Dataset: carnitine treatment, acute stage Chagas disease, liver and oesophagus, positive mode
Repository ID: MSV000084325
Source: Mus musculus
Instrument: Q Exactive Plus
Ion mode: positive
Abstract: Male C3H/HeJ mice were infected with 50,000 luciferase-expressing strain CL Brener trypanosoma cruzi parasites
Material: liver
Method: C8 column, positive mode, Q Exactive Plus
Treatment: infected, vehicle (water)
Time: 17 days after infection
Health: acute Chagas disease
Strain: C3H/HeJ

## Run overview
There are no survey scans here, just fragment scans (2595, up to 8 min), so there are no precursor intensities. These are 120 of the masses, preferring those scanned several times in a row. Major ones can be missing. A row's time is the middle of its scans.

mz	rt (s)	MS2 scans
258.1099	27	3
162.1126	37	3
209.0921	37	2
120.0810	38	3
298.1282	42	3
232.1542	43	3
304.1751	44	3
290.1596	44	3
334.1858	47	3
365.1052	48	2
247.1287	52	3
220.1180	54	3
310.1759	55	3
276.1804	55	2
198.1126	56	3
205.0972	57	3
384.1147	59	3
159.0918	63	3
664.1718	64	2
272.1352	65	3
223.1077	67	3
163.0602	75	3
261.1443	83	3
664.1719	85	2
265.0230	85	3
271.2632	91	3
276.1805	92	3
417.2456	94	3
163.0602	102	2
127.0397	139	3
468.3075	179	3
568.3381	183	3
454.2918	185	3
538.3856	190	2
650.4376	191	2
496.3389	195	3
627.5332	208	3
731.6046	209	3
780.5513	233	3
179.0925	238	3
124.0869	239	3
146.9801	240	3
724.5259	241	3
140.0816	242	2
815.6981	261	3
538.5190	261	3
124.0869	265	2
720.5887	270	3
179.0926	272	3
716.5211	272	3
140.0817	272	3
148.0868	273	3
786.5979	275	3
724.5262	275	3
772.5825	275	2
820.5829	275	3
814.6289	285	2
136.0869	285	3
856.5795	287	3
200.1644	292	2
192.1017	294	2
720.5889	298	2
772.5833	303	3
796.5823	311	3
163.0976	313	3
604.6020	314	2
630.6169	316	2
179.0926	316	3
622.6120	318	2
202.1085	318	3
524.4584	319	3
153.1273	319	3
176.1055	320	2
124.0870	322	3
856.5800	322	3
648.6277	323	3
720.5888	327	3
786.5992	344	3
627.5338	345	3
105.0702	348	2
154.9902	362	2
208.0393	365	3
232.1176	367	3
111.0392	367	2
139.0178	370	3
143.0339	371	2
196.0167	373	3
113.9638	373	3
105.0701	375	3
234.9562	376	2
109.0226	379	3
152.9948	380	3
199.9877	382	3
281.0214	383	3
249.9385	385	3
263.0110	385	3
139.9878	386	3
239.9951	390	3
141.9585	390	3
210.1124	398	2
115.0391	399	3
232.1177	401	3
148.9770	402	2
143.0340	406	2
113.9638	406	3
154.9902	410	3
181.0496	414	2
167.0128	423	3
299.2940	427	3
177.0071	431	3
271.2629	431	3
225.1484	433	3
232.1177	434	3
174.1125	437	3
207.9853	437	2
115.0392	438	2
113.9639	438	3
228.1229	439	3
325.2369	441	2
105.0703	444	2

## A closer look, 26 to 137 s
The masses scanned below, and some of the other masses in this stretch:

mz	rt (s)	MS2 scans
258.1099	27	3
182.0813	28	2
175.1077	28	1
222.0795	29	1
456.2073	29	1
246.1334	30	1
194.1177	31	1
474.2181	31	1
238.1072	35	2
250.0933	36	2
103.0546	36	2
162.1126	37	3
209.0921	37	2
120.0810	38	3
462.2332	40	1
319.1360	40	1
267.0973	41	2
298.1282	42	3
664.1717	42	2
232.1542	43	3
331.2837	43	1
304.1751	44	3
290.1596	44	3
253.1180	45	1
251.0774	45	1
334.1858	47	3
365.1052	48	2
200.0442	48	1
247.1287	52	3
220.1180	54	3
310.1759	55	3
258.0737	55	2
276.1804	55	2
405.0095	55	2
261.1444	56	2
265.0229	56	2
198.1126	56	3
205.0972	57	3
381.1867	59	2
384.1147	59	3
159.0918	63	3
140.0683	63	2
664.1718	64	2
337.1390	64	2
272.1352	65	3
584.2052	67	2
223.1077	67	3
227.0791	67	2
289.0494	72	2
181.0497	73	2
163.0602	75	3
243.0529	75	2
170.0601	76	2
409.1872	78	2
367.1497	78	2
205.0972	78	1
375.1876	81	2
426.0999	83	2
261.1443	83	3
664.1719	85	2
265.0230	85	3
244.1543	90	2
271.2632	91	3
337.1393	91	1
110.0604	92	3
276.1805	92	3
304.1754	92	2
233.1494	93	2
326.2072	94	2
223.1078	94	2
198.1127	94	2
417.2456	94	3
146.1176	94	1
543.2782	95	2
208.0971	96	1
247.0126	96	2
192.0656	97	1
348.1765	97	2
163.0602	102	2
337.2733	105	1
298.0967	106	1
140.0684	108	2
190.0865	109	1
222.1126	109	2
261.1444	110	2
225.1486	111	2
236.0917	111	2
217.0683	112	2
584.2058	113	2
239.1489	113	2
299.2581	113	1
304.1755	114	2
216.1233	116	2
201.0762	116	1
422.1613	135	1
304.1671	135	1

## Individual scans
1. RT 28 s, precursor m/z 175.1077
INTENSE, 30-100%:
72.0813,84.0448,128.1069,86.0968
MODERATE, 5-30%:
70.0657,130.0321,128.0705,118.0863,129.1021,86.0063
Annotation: C7H15N2O3+; most likely C7H14N2O3 as [M+H]+. No structure assigned. Confidence 0.82. Class: Carboxylic acids and derivatives.
Assigned peaks: 70.0657 C4H8N+; 72.0813 C4H10N+; 84.0448 C4H6NO+ loss of C3H9NO2; 86.0968 C5H12N+ loss of C2H3NO3; 118.0863 C5H12NO2+ loss of C2H3NO; 128.0705 C6H10NO2+ loss of CH5NO; 129.1021 C6H13N2O+ loss of CH2O2
Ranked candidates for C7H14N2O3 [M+H]+: 0.20 Gly-Val, CC(C)C(NC(=O)CN)C(=O)O; 0.80 not listed

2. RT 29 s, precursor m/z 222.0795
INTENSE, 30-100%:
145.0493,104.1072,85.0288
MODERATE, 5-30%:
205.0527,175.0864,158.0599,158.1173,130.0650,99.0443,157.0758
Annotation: Tentative composition C8H16NO4S+. Confidence 0.70.
Assigned peaks: 85.0288 C4H5O2+; 99.0443 C5H7O2+; 104.1072 C5H14NO+; 145.0493 C6H9O4+ loss of C2H7NS; 158.1173 C8H16NO2+ loss of O2S; 205.0527 C8H13O4S+ loss of NH3

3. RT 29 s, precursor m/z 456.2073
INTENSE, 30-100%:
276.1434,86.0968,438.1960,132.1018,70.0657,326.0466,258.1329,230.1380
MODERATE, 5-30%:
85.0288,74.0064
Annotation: C18H34NO12+; most likely C18H33NO12 as [M+H]+. No structure assigned. Confidence 0.92.
Assigned peaks: 70.0657 C4H8N+; 85.0288 C4H5O2+; 86.0968 C5H12N+; 132.1018 C6H14NO2+; 230.1380 C11H20NO4+; 258.1329 C12H20NO5+; 276.1434 C12H22NO6+; 438.1960 C18H32NO11+ loss of H2O
Ranked candidates for C18H33NO12 [M+H]+: 0.10 CC(C)CC(NCC1(O)OC(CO)C(OC2OC(CO)C(O)C(O)C2O)C1O)C(=O)O; 0.08 CC(C)CC(NCC1(O)OCC(O)C(OC2OC(CO)C(O)C(O)C2O)C1O)C(=O)O; 0.82 not listed

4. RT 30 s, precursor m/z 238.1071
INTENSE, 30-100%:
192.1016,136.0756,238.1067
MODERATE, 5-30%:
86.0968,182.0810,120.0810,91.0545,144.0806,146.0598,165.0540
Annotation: C12H16NO4+; most likely C12H15NO4 as [M+H]+. No structure assigned. Confidence 0.91. Class: Carboxylic acids and derivatives.
Assigned peaks: 86.0968 C5H12N+; 91.0545 C7H7+; 120.0810 C8H10N+; 136.0756 C8H10NO+; 144.0806 C10H10N+ loss of C2H6O4; 146.0598 C9H8NO+ loss of C3H8O3; 165.0540 C9H9O3+ loss of C3H7NO; 182.0810 C9H12NO3+ loss of C3H4O; 192.1016 C11H14NO2+ loss of CH2O2; 238.1067 C12H16NO4+ (precursor)
Ranked candidates for C12H15NO4 [M+H]+: 0.10 3-(4-hydroxyphenyl)-2-(propanoylamino)propanoic acid, CCC(=O)NC(Cc1ccc(O)cc1)C(=O)O; 0.90 not listed

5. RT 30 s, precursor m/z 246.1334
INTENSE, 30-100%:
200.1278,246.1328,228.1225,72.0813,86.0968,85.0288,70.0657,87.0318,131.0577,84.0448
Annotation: Level 3: CAR 4:1;O | C11H19NO5 | [M+H]+.
Assigned peaks: 70.0657 C4H8N+; 72.0813 C4H10N+; 84.0448 C4H6NO+; 85.0288 C4H5O2+; 86.0968 C5H12N+; 200.1278 C10H18NO3+ loss of CH2O2; 228.1225 C11H18NO4+ loss of H2O; 246.1328 C11H20NO5+ (precursor)

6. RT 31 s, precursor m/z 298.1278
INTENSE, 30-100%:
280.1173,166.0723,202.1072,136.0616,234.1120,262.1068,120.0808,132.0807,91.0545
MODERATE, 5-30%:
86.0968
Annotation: C14H20NO6+; most likely C14H19NO6 as [M+H]+. No structure assigned. Confidence 0.92. Class: Carboxylic acids and derivatives.
Assigned peaks: 86.0968 C5H12N+; 91.0545 C7H7+; 120.0808 C8H10N+; 132.0807 C9H10N+; 136.0616 C4H10NO4+; 166.0723 C5H12NO5+; 202.1072 C9H16NO4+ loss of C5H4O2; 234.1120 C13H16NO3+ loss of CH2O2 + H2O; 262.1068 C14H16NO4+ loss of 2 H2O; 280.1173 C14H18NO5+ loss of H2O
Ranked candidates for C14H19NO6 [M+H]+: 0.17 O=C(O)C(Cc1ccccc1)NCC(=O)C(O)C(O)CO; 0.14 O=C(O)C(Cc1ccccc1)NCC1(O)OCC(O)C1O; 0.69 not listed

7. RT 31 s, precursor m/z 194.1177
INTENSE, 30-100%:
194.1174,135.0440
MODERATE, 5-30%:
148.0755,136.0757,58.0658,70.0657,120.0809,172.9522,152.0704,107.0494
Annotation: The ion is C11H16NO2+. Confidence 0.99.
Assigned peaks: 58.0658 C3H8N+; 70.0657 C4H8N+; 107.0494 C7H7O+ loss of C4H9NO; 120.0809 C8H10N+ loss of C3H6O2; 135.0440 C8H7O2+ loss of C3H9N; 136.0757 C8H10NO+ loss of C3H6O; 148.0755 C9H10NO+ loss of C2H6O; 152.0704 C8H10NO2+ loss of C3H6; 194.1174 C11H16NO2+ (precursor)

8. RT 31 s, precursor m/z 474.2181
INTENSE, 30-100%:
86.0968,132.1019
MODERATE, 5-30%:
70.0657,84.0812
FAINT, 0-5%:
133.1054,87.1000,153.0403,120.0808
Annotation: Tentative composition C18H36NO13+. Another ion of the same compound would help confirm this. Confidence 0.87.
Assigned peaks: 70.0657 C4H8N+; 84.0812 C5H10N+; 86.0968 C5H12N+; 120.0808 C8H10N+; 132.1019 C6H14NO2+; 153.0403 C4H9O6+

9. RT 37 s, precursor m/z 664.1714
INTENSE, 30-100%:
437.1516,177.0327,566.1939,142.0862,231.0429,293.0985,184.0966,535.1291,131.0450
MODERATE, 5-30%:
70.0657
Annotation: Losses from the precursor: C5H7NO3 to 535.1291. By mass alone: 70.0657 C4H8N+.

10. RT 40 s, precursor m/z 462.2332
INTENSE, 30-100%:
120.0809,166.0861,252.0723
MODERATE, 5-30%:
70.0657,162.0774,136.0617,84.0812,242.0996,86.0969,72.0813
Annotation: Tentative composition C22H32N5O6+. Another ion of the same compound would help confirm this. Confidence 0.53.
Assigned peaks: 70.0657 C4H8N+; 72.0813 C4H10N+; 84.0812 C5H10N+; 86.0969 C5H12N+; 120.0809 C8H10N+; 136.0617 C5H6N5+; 162.0774 C7H8N5+; 166.0861 C9H12NO2+; 252.0723 C9H10N5O4+

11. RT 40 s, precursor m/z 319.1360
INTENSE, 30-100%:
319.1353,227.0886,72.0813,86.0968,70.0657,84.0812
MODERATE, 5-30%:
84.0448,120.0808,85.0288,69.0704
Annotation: By mass alone: 120.0808 C8H10N+, 86.0968 C5H12N+, 85.0288 C4H5O2+, 84.0812 C5H10N+, 84.0448 C4H6NO+, 72.0813 C4H10N+, 70.0657 C4H8N+, 69.0704 C5H9+.

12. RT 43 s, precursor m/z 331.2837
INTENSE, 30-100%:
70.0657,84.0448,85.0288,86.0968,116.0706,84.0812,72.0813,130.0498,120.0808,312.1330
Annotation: By mass alone: 130.0498 C5H8NO3+, 120.0808 C8H10N+, 116.0706 C5H10NO2+, 86.0968 C5H12N+, 85.0288 C4H5O2+, 84.0812 C5H10N+, 84.0448 C4H6NO+, 72.0813 C4H10N+, 70.0657 C4H8N+.

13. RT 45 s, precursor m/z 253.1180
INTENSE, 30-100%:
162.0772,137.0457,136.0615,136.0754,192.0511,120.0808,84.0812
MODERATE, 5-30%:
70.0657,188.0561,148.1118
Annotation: Tentative composition C12H17N2O4+. Confidence 0.54.
Assigned peaks: 70.0657 C4H8N+; 84.0812 C5H10N+; 120.0808 C8H10N+; 136.0615 C4H10NO4+; 136.0754 C8H10NO+; 148.1118 C10H14N+; 162.0772 C6H12NO4+ loss of C6H5N

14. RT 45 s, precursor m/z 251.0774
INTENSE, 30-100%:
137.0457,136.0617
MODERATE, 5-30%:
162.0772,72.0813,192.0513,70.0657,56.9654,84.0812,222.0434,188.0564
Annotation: The ion is C10H11N4O4+. This scan alone may not settle the call.

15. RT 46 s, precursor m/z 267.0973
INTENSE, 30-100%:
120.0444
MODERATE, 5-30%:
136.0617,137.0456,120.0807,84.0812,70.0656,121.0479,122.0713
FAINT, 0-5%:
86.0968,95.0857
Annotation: Likely Aminobenzoyl-glutamate, Nc1ccc(C(=O)NC(CCC(=O)O)C(=O)O)cc1 (C12H14N2O5, [M+H]+). Confidence 0.72. Class: Carboxylic acids and derivatives.
Assigned peaks: 70.0656 C4H8N+; 84.0812 C5H10N+; 95.0857 C7H11+; 120.0444 C7H6NO+; 120.0807 C8H10N+; 136.0617 C4H10NO4+; 137.0456 C4H9O5+
Ranked candidates for C12H14N2O5 [M+H]+: 0.72 Aminobenzoyl-glutamate, Nc1ccc(C(=O)NC(CCC(=O)O)C(=O)O)cc1; 0.28 not listed

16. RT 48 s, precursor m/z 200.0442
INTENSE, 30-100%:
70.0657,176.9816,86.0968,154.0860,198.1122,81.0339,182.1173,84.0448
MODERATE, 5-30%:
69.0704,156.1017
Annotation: By mass alone: 84.0448 C4H6NO+, 81.0339 C5H5O+.

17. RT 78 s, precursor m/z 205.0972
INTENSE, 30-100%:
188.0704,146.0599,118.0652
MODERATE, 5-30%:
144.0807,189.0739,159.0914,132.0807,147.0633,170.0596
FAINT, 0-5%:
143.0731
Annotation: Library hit: Tryptophan; C11H12N2O2; [M+H]+; NC(Cc1c[nH]c2ccccc12)C(=O)O. Class: Organoheterocyclic compounds / Indoles and derivatives.
Assigned peaks: 118.0652 C8H8N+ loss of C3H5NO2; 132.0807 C9H10N+ loss of C2H3NO2; 144.0807 C10H10N+ loss of CH3NO2; 146.0599 C9H8NO+ loss of C2H5NO; 159.0914 C10H11N2+ tryptophan immonium; 170.0596 C11H8NO+ loss of H2O + NH3; 188.0704 C11H10NO2+ loss of NH3

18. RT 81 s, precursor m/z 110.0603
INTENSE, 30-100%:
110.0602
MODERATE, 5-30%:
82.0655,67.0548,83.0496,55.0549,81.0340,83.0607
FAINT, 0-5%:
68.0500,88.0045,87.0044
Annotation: Tentative composition C6H8NO+. Confidence 0.74.
Assigned peaks: 55.0549 C4H7+ loss of C2HNO; 67.0548 C5H7+ loss of HNCO; 68.0500 C4H6N+ loss of C2H2O; 81.0340 C5H5O+ loss of CH3N; 82.0655 C5H8N+ loss of CO; 83.0496 C5H7O+ loss of HCN; 110.0602 C6H8NO+ (precursor)

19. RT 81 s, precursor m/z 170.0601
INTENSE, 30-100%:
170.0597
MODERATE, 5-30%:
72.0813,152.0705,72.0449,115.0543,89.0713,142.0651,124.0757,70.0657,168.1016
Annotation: Tentative composition C11H8NO+. This scan alone may not settle the call.

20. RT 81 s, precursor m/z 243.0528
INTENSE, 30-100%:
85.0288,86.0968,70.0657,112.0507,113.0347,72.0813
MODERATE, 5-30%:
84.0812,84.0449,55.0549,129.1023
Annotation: Comes out with scan 17, and the two masses fit one molecule, C11H12N2O2, as [M+H]+ there and [M+K]+ here. Going by this scan only: By mass alone: 113.0347 C4H5N2O2+, 112.0507 C4H6N3O+, 85.0288 C4H5O2+, 84.0812 C5H10N+, 84.0449 C4H6NO+, 72.0813 C4H10N+, 70.0657 C4H8N+, 55.0549 C4H7+. Candidate ion formulas, none certain: C10H12ClN2O3+, score 0.20.

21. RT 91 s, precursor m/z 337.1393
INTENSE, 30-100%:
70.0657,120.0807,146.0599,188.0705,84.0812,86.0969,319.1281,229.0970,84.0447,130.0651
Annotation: Candidate ion formulas, none certain: C16H21N2O6+, score 0.71. The first would be C16H20N2O6 as [M+H]+. If C16H21N2O6+: fragment formulas: 319.1281 C16H19N2O5+, 229.0970 C13H13N2O2+, 188.0705 C11H10NO2+, 146.0599 C9H8NO+, 130.0651 C9H8N+, 120.0807 C8H10N+, 86.0969 C5H12N+, 84.0812 C5H10N+, 84.0447 C4H6NO+, 70.0657 C4H8N+.

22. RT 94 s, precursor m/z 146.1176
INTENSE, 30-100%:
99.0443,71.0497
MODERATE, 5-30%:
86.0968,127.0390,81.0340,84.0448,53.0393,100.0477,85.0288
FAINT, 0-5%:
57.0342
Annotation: The ion is C7H16NO2+. Much of the strong signal is not assigned to this ion.

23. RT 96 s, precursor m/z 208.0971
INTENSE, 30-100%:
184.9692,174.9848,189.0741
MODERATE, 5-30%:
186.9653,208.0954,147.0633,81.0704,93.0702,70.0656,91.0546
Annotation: Tentative composition C11H14NO3+. Confidence 0.52.
Assigned peaks: 70.0656 C4H8N+; 81.0704 C6H9+; 91.0546 C7H7+; 93.0702 C7H9+; 208.0954 C11H14NO3+ (precursor)

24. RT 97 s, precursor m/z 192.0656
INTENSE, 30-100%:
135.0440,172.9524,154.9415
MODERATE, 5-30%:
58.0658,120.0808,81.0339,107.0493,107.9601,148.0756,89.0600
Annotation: Losses from the precursor: CO2 to 148.0756. By mass alone: 120.0808 C8H10N+, 107.0493 C7H7O+, 81.0339 C5H5O+, 58.0658 C3H8N+.

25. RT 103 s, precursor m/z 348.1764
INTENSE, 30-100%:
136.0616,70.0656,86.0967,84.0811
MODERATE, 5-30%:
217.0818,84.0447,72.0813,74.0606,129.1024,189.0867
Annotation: C14H26N3O7+; most likely C14H25N3O7 as [M+H]+. No structure assigned. Confidence 0.86.
Assigned peaks: 70.0656 C4H8N+; 72.0813 C4H10N+; 74.0606 C3H8NO+; 84.0447 C4H6NO+; 84.0811 C5H10N+; 86.0967 C5H12N+; 129.1024 C6H13N2O+; 136.0616 C4H10NO4+; 189.0867 C7H13N2O4+; 217.0818 C8H13N2O5+
Ranked candidates for C14H25N3O7 [M+H]+: 0.08 Thr-Asp-Leu, CC(C)CC(NC(=O)C(CC(=O)O)NC(=O)C(N)C(C)O)C(=O)O; 0.05 Thr-Asp-Ile, CCC(C)C(NC(=O)C(CC(=O)O)NC(=O)C(N)C(C)O)C(=O)O; 0.05 Ser-Glu-Leu, CC(C)CC(NC(=O)C(CCC(=O)O)NC(=O)C(N)CO)C(=O)O; 0.82 not listed

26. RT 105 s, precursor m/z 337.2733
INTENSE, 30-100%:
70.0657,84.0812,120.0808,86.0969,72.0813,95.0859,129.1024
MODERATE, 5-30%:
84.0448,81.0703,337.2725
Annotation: By mass alone: 129.1024 C6H13N2O+, 120.0808 C8H10N+, 95.0859 C7H11+, 86.0969 C5H12N+, 84.0812 C5H10N+, 84.0448 C4H6NO+, 81.0703 C6H9+, 72.0813 C4H10N+, 70.0657 C4H8N+.

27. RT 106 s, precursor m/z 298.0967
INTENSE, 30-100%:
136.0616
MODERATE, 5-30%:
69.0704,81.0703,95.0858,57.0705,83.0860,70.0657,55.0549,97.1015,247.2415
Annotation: Likely 5'-methylthioadenosine, CSCC1OC(n2cnc3c(N)ncnc32)C(O)C1O (C11H15N5O3S, [M+H]+). Confidence 0.81. Class: 5'-deoxyribonucleosides.
Assigned peaks: 55.0549 C4H7+; 57.0705 C4H9+; 69.0704 C5H9+; 70.0657 C4H8N+; 81.0703 C6H9+; 83.0860 C6H11+; 95.0858 C7H11+; 97.1015 C7H13+; 136.0616 C5H6N5+ protonated adenine
Ranked candidates for C11H15N5O3S [M+H]+: 0.81 5'-methylthioadenosine, CSCC1OC(n2cnc3c(N)ncnc32)C(O)C1O; 0.19 not listed

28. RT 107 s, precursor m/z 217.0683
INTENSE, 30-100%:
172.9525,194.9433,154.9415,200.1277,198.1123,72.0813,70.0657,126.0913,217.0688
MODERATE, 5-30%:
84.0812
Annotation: By mass alone: 70.0657 C4H8N+.

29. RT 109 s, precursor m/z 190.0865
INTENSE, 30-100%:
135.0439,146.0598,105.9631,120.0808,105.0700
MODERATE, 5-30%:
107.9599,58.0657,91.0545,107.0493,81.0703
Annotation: Tentative composition C11H12NO2+. This scan alone may not settle the call. Confidence 0.72.
Assigned peaks: 58.0657 C3H8N+; 81.0703 C6H9+; 91.0545 C7H7+ loss of C4H5NO2; 105.0700 C8H9+ loss of C3H3NO2; 107.0493 C7H7O+ loss of C4H5NO; 120.0808 C8H10N+ loss of C3H2O2; 135.0439 C8H7O2+ loss of C3H5N; 146.0598 C9H8NO+ loss of C2H4O

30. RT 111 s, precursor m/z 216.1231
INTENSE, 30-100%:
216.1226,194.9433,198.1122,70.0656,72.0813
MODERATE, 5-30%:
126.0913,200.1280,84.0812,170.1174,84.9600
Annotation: Tentative composition C10H18NO4+. Confidence 0.76.
Assigned peaks: 70.0656 C4H8N+; 72.0813 C4H10N+; 84.0812 C5H10N+; 126.0913 C7H12NO+ loss of C3H6O3; 170.1174 C9H16NO2+ loss of CH2O2; 198.1122 C10H16NO3+ loss of H2O; 216.1226 C10H18NO4+ (precursor)

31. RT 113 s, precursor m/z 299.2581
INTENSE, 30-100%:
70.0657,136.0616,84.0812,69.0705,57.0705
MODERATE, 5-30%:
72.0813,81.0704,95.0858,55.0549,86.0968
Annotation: By mass alone: 95.0858 C7H11+, 86.0968 C5H12N+, 84.0812 C5H10N+, 81.0704 C6H9+, 72.0813 C4H10N+, 70.0657 C4H8N+, 69.0705 C5H9+, 57.0705 C4H9+, 55.0549 C4H7+.

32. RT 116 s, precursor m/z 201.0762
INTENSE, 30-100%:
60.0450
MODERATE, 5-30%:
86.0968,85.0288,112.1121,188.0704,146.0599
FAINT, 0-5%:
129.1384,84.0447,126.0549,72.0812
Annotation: By mass alone: 85.0288 C4H5O2+, 60.0450 C2H6NO+. Candidate ion formulas, none certain: C10H9N4O+, score 0.09.

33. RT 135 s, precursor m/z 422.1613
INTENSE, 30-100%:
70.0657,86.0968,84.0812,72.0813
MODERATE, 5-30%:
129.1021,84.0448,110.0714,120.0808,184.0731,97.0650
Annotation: By mass alone: 120.0808 C8H10N+, 110.0714 C5H8N3+, 97.0650 C6H9O+, 86.0968 C5H12N+, 84.0812 C5H10N+, 84.0448 C4H6NO+, 72.0813 C4H10N+, 70.0657 C4H8N+.

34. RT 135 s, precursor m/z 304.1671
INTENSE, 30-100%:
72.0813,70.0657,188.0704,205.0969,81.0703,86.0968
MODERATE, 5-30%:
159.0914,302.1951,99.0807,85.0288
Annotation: [M+H]+ of C16H21N3O3; a weak lead is Val-trp, CC(C)C(N)C(=O)NC(Cc1c[nH]c2ccccc12)C(=O)O or something close to it. Confidence 0.54.
Assigned peaks: 70.0657 C4H8N+; 72.0813 C4H10N+; 81.0703 C6H9+; 85.0288 C4H5O2+; 86.0968 C5H12N+; 99.0807 C6H11O+; 159.0914 C10H11N2+; 188.0704 C11H10NO2+; 205.0969 C11H13N2O2+ loss of C5H9NO

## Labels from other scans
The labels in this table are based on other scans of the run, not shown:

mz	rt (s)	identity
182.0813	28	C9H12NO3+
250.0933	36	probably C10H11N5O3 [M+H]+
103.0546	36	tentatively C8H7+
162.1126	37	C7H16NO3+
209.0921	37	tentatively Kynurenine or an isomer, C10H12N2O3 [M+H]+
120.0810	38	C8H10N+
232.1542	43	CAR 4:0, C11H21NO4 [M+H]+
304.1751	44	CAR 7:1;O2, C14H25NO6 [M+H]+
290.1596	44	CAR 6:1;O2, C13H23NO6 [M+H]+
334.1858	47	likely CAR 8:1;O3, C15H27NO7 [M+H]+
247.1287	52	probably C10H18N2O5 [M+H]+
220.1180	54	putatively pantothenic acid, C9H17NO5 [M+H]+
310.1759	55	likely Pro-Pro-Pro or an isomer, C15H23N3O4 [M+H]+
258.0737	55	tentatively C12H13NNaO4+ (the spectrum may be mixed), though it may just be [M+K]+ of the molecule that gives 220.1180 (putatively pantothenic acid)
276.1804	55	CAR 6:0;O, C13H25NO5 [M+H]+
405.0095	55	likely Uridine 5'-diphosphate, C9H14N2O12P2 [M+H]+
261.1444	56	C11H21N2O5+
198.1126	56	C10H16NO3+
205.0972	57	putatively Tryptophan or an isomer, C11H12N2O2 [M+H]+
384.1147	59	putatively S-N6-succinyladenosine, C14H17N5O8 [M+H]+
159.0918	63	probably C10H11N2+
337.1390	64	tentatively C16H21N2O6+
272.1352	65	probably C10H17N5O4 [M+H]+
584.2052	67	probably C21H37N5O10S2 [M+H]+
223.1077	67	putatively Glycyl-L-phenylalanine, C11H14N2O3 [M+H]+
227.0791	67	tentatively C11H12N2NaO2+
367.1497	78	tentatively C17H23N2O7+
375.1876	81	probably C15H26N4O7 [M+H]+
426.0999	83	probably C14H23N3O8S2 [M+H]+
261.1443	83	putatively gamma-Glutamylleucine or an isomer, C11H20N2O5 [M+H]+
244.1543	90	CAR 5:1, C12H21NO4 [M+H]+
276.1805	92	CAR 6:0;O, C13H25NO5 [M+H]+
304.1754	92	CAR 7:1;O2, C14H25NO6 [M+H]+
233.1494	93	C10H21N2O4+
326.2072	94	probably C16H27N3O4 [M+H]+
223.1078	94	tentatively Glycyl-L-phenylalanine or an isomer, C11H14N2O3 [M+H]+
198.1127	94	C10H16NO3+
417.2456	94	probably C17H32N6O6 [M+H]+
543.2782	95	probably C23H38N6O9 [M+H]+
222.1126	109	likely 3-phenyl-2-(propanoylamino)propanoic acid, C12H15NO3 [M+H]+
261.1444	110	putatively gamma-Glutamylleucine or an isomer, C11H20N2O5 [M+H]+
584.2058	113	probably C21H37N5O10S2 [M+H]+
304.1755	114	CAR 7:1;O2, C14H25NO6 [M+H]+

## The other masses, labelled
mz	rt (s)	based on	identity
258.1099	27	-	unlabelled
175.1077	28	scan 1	probably C7H14N2O3 [M+H]+
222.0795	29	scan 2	tentatively C8H16NO4S+
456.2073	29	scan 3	probably C18H33NO12 [M+H]+
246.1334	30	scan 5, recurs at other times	CAR 4:1;O, C11H19NO5 [M+H]+ (perhaps background, or a peak's tail)
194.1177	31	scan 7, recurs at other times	C11H16NO2+ (perhaps background, or a peak's tail)
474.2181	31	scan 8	tentatively C18H36NO13+
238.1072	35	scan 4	probably C12H15NO4 [M+H]+
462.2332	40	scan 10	tentatively C22H32N5O6+
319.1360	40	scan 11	unlabelled
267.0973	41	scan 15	likely Aminobenzoyl-glutamate, C12H14N2O5 [M+H]+
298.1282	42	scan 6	probably C14H19NO6 [M+H]+
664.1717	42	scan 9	unlabelled
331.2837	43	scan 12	unlabelled
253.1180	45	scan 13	tentatively C12H17N2O4+
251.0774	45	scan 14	probably C10H11N4O4+
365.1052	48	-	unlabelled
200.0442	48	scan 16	unlabelled
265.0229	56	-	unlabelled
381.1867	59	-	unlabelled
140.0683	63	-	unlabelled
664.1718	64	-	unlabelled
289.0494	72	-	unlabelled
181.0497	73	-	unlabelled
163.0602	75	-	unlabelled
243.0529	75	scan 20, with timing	probably [M+K]+ of the molecule that gives 205.0972 (putatively Tryptophan)
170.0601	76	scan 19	tentatively C11H8NO+
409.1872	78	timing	probably [2M+H]+ of the molecule that gives 205.0972 (putatively Tryptophan)
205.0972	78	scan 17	putatively Tryptophan, C11H12N2O2 [M+H]+
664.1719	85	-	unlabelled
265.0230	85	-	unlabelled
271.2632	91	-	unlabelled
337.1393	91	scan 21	unlabelled
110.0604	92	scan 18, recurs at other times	tentatively C6H8NO+ (perhaps background, or a peak's tail)
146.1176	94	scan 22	probably C7H16NO2+ (the spectrum may be mixed)
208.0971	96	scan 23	tentatively C11H14NO3+
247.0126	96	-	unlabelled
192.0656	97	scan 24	unlabelled
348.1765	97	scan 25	probably C14H25N3O7 [M+H]+
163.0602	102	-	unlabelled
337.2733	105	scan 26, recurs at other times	unlabelled (perhaps background, or a peak's tail)
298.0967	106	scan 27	likely 5'-methylthioadenosine, C11H15N5O3S [M+H]+
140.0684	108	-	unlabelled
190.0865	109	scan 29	tentatively C11H12NO2+
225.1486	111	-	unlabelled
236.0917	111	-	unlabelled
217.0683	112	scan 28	unlabelled
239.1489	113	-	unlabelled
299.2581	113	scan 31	unlabelled
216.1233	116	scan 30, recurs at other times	tentatively C10H18NO4+ (perhaps background, or a peak's tail)
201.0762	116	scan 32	unlabelled
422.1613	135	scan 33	unlabelled
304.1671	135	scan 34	tentatively Val-trp or an isomer, C16H21N3O3 [M+H]+

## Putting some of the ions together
- At 78 s, 3 masses probably come from one molecule, putatively Tryptophan (C11H12N2O2): 205.0972 [M+H]+, 243.0529 [M+K]+ and 409.1872 [2M+H]+.